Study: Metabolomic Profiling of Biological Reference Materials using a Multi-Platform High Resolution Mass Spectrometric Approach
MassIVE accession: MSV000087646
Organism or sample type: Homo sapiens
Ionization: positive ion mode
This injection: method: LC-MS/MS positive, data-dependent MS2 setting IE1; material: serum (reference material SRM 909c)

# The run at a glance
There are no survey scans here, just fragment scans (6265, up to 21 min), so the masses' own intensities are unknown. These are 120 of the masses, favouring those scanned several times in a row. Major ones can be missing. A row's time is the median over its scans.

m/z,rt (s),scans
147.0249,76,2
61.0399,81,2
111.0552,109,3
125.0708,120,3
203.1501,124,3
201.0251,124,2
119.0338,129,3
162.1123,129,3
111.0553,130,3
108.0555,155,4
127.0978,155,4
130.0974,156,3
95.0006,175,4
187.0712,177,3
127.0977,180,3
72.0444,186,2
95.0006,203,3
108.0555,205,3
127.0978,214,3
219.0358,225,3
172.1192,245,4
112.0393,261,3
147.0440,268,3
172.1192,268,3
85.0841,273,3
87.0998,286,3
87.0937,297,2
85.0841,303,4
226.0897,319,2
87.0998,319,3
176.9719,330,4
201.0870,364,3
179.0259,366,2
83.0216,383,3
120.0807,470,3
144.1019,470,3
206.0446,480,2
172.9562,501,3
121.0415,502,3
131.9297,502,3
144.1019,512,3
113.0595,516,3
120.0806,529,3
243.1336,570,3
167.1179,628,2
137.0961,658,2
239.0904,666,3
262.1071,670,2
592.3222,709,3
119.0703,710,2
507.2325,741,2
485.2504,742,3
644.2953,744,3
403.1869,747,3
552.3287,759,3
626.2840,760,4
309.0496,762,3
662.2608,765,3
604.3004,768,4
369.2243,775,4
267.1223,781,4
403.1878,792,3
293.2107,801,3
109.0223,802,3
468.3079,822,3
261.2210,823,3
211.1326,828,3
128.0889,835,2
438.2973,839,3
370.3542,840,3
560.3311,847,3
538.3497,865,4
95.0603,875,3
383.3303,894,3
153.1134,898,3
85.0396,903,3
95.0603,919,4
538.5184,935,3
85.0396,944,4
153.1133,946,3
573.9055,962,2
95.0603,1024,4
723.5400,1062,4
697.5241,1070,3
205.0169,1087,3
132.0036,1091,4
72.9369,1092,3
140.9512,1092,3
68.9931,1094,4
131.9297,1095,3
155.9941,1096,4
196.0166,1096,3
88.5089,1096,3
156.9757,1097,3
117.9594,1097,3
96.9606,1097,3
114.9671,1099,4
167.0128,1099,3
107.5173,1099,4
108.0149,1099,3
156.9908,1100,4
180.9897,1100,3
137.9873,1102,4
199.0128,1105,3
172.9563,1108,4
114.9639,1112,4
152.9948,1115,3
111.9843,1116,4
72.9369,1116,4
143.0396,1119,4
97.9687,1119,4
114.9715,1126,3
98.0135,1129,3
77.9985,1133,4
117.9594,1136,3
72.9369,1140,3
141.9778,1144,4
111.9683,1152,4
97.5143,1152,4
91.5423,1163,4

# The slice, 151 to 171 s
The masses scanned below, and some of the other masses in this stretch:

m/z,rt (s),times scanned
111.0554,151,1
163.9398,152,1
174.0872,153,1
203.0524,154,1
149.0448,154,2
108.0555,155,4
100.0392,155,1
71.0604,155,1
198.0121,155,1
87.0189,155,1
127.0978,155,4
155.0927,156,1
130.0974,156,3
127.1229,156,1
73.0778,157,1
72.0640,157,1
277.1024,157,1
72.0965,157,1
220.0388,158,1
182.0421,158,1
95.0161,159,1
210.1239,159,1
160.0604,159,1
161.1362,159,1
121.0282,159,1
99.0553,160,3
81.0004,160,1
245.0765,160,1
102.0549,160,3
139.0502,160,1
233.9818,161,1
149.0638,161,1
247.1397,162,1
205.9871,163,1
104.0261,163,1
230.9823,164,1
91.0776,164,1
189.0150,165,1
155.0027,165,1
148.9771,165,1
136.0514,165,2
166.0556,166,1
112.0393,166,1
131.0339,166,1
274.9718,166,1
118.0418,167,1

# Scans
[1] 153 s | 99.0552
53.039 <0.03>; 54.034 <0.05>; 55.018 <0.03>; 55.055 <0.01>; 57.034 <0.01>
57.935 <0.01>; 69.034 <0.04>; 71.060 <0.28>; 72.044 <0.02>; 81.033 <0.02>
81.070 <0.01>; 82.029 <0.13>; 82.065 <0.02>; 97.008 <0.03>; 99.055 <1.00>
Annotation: Composition C4H7N2O+; not identified further. Estimated probability 1.00.
Fragment ions: 99.055 C4H7N2O+ precursor; 82.029 C4H4NO+ (NH3 lost); 72.044 C3H6NO+ (HCN lost); 71.060 C3H7N2+ (CO lost); 55.018 C3H3O+ (CH4N2 lost); 54.034 C3H4N+ (CH3NO lost)

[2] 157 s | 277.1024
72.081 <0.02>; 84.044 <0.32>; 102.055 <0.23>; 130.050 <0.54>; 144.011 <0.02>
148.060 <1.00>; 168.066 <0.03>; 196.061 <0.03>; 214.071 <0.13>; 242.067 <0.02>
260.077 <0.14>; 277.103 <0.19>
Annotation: .gamma.-Glutamyl-L-glutamic Acid, C10H16N2O7, [M+H]+, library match (level 2). SMILES NC(CCC(=O)NC(CCC(=O)O)C(=O)O)C(=O)O.
Fragment ions: 277.103 C10H17N2O7+ precursor; 260.077 C10H14NO7+ (NH3 lost); 242.067 C10H12NO6+ (H2O + NH3 lost); 214.071 C9H12NO5+ (CH5NO2 lost); 196.061 C9H10NO4+; 168.066 C8H10NO3+; 148.060 C5H10NO4+ (*NC(CCC(=O)O)C(=O)O); 130.050 C5H8NO3+ (*C(=O)CCC(N)C(=O)O); 102.055 C4H8NO2+ (*CCC(N)C(=O)O); 84.044 C4H6NO+

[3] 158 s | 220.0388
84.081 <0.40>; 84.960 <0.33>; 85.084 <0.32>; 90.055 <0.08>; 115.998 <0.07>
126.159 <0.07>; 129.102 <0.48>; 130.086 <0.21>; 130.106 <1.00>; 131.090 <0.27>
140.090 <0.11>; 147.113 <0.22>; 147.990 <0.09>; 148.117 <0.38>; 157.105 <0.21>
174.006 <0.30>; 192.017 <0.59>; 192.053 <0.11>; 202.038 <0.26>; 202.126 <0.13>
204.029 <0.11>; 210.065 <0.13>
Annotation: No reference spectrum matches. Formula: undetermined. By mass alone: 90.055 C3H8NO2+, 84.081 C5H10N+.

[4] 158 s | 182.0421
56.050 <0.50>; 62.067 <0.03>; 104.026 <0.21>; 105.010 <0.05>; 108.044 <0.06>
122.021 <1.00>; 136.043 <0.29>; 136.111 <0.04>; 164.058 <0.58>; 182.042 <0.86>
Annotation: Best ion formula, uncertain: C6H9NNaO4+. This ion alone may not settle the call. Estimated probability 0.83.
Fragment ions: 182.042 C6H9NNaO4+ precursor; 122.021 C4H5NNaO2+ (C2H4O2 lost); 108.044 C6H6NO+; 56.050 C3H6N+

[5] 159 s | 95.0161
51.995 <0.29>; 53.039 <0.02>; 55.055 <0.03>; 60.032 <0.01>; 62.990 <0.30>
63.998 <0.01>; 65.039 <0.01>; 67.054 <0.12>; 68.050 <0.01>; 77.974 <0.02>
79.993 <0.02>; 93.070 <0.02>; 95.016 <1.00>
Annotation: Composition C2H7O2S+; not identified further.

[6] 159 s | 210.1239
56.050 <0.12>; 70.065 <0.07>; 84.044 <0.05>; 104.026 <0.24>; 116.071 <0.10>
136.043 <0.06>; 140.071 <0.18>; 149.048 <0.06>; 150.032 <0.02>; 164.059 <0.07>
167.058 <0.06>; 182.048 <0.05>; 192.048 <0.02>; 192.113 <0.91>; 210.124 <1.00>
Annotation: Composition C10H16N3O2+; not identified further. Estimated probability 0.94.
Fragment ions: 210.124 C10H16N3O2+ precursor; 192.113 C10H14N3O+ (H2O lost); 140.071 C7H10NO2+ (C3H6N2 lost); 116.071 C5H10NO2+ (C5H6N2 lost); 104.026 C7H4O+•; 84.044 C4H6NO+; 70.065 C4H8N+; 56.050 C3H6N+

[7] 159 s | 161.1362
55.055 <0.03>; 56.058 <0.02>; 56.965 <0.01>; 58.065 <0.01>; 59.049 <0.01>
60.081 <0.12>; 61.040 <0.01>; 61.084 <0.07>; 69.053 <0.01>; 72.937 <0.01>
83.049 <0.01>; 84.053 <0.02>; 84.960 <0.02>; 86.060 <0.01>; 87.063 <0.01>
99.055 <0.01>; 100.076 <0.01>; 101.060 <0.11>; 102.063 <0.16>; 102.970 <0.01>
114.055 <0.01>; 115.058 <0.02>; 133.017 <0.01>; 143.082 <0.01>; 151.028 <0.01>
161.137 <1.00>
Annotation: Composition C8H18NO2+; not identified further. The selected precursor is its M+1 isotope peak.

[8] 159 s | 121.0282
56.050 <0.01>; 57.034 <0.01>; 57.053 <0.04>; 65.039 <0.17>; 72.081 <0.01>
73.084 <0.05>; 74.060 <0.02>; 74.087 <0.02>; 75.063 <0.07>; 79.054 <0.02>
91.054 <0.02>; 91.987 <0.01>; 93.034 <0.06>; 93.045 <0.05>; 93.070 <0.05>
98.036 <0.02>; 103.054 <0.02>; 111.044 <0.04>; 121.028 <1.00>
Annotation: Composition C7H5O2+; not identified further.

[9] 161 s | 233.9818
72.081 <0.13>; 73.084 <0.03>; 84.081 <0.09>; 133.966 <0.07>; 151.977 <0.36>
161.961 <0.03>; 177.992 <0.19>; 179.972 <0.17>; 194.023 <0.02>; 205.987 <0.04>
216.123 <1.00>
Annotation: Likely metal adduct ion. Estimated probability 0.51.

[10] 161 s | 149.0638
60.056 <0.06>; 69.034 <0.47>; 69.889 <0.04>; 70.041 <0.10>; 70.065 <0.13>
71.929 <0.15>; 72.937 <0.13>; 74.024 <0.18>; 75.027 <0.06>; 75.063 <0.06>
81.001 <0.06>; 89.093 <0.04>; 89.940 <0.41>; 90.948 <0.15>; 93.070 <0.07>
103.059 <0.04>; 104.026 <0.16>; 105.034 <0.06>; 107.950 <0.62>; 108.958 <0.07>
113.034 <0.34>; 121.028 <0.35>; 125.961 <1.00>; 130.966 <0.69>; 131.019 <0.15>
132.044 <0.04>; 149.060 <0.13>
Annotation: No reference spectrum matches. Formula: undetermined. By mass alone: 70.065 C4H8N+.

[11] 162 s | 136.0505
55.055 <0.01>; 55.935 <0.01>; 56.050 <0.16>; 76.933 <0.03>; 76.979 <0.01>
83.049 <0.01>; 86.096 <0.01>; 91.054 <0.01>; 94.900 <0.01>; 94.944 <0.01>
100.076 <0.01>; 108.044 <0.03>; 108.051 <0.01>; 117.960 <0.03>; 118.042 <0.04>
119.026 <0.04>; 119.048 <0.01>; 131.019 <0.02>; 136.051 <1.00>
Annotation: Ion C6H6N3O+, likely [M+H]+ of C6H5N3O; structure open.

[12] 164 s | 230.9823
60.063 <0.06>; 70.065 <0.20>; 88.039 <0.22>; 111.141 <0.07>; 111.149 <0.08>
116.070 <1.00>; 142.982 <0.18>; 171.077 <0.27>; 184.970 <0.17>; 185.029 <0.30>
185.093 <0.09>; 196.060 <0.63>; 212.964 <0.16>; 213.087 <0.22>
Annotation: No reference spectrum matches. Formula: undetermined.

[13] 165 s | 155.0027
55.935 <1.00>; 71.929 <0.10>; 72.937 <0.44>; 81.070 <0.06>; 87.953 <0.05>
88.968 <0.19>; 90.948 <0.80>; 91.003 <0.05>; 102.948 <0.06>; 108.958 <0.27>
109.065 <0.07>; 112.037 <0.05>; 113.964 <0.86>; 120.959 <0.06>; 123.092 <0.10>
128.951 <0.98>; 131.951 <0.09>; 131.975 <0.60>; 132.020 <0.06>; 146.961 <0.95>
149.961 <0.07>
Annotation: Likely inorganic or metal-containing ion. Estimated probability 0.80.

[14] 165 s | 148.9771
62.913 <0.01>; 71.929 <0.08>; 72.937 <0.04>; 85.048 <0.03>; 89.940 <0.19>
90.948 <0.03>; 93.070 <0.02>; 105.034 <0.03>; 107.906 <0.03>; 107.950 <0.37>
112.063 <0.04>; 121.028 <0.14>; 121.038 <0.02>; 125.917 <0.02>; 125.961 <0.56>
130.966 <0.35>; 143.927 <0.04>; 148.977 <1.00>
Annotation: Likely inorganic or metal-containing ion. Estimated probability 0.80.

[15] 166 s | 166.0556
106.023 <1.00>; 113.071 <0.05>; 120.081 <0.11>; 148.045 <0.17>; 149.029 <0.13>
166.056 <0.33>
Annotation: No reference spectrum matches. Formula: undetermined. Losses from the precursor: NH3 to 149.029, H2O to 148.045. By mass alone: 120.081 C8H10N+.

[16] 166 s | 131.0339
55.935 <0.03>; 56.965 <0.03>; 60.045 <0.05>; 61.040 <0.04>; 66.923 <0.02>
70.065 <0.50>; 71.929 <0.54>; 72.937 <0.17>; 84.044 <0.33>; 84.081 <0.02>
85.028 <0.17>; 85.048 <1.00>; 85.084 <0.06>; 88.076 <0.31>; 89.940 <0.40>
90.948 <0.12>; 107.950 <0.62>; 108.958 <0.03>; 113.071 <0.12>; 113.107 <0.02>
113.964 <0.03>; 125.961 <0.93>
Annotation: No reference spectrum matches. Formula: undetermined. Losses from the precursor: CH2O2 to 85.028. By mass alone: 85.028 C4H5O2+.

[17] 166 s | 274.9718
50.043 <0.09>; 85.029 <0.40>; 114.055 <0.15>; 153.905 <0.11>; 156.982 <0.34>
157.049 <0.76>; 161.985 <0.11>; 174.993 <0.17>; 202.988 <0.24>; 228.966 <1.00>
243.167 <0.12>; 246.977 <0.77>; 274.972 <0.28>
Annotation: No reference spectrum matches. Formula: undetermined. Losses from the precursor: CO to 246.977, CH2O2 to 228.966.

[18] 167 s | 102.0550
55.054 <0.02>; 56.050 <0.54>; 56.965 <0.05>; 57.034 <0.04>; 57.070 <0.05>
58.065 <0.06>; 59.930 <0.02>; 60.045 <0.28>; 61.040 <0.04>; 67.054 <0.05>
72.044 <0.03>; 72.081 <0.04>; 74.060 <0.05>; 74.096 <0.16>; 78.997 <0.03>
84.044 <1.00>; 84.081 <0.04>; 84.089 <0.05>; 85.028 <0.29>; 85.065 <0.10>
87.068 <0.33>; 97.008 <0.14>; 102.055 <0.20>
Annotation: Composition C4H8NO2+; not identified further. Estimated probability 1.00.
Fragment ions: 102.055 C4H8NO2+ precursor; 85.028 C4H5O2+ (NH3 lost); 84.044 C4H6NO+ (H2O lost); 74.060 C3H8NO+ (CO lost); 60.045 C2H6NO+ (C2H2O lost); 58.065 C3H8N+ (CO2 lost); 57.034 C3H5O+ (CH3NO lost); 56.050 C3H6N+ (CH2O2 lost)
Possible structures (probability): .gamma.-Amino-.beta.-hydroxybutyric acid, NCC(O)CC(=O)O as [M+H-H2O]+, p=23%; 4-aminooxolan-2-one, NC1COC(=O)C1 as [M+H]+, p=15%; beta-Homoserine, NC(CO)CC(=O)O as [M+H-H2O]+, p=6%; other, p=56%

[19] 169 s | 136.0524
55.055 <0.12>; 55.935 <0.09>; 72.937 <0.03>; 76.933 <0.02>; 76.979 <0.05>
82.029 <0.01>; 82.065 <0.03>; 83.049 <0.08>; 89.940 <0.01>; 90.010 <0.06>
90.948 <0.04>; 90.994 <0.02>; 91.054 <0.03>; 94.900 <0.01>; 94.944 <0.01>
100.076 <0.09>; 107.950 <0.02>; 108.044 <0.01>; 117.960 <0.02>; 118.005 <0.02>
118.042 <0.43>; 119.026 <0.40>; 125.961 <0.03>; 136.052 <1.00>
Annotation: Best ion formula, uncertain: C5H11ClNO+. Estimated probability 0.66.
Fragment ions: 136.052 C5H11ClNO+ precursor; 119.026 C5H8ClO+ (NH3 lost); 118.042 C5H9ClN+ (H2O lost); 100.076 C5H10NO+ (HCl lost); 90.994 C3H4ClO+ (C2H7N lost); 90.010 C3H5ClN+ (C2H6O lost); 82.065 C5H8N+; 76.979 C2H2ClO+ (C3H9N lost); 55.055 C4H7+ (CH4ClNO lost)
Possible structures for C5H10ClNO [M+H]+ (probability): 5-aminopentanoyl chloride, NCCCCC(=O)Cl, p=15%; 5-amino-1-chloropentan-2-one, NCCCC(=O)CCl, p=8%; 2-aminopentanoyl chloride, CCCC(N)C(=O)Cl, p=4%; other, p=73%

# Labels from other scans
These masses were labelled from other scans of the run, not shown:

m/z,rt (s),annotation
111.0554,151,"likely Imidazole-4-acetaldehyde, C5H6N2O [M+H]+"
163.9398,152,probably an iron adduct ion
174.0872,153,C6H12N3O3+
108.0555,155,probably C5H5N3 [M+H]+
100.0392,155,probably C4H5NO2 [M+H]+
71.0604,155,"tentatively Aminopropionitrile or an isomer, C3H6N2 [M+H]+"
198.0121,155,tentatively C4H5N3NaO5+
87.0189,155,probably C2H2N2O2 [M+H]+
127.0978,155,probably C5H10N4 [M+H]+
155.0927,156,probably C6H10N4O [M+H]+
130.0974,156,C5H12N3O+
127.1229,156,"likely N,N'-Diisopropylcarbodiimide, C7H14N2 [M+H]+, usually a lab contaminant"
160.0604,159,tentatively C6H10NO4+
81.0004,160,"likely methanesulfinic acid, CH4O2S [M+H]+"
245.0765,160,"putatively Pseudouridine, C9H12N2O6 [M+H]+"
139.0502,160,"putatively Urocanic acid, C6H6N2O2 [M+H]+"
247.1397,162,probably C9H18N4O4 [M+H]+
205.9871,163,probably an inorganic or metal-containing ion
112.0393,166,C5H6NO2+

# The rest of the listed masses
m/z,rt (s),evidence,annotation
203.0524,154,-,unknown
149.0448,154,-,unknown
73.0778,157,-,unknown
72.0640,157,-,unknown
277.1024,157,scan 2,"putatively .gamma.-Glutamyl-L-glutamic Acid, C10H16N2O7 [M+H]+"
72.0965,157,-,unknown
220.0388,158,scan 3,unknown
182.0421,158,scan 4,tentatively C6H9NNaO4+
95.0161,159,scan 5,probably C2H7O2S+
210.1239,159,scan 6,C10H16N3O2+
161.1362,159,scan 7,perhaps an isotope peak of C8H18NO2+
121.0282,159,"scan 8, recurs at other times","probably C7H5O2+ (perhaps background, or a peak's tail)"
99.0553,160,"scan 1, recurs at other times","C4H7N2O+ (perhaps background, or a peak's tail)"
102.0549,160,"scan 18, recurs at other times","C4H8NO2+ (perhaps background, or a peak's tail)"
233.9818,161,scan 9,probably a metal adduct ion
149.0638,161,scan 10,unknown
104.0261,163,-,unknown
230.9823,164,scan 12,unknown
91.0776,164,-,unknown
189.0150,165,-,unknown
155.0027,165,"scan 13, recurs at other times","probably an inorganic or metal-containing ion (perhaps background, or a peak's tail)"
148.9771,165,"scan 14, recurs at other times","probably an inorganic or metal-containing ion (perhaps background, or a peak's tail)"
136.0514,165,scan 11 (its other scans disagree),probably C6H5N3O [M+H]+
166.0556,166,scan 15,unknown
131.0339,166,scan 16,unknown
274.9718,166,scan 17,unknown
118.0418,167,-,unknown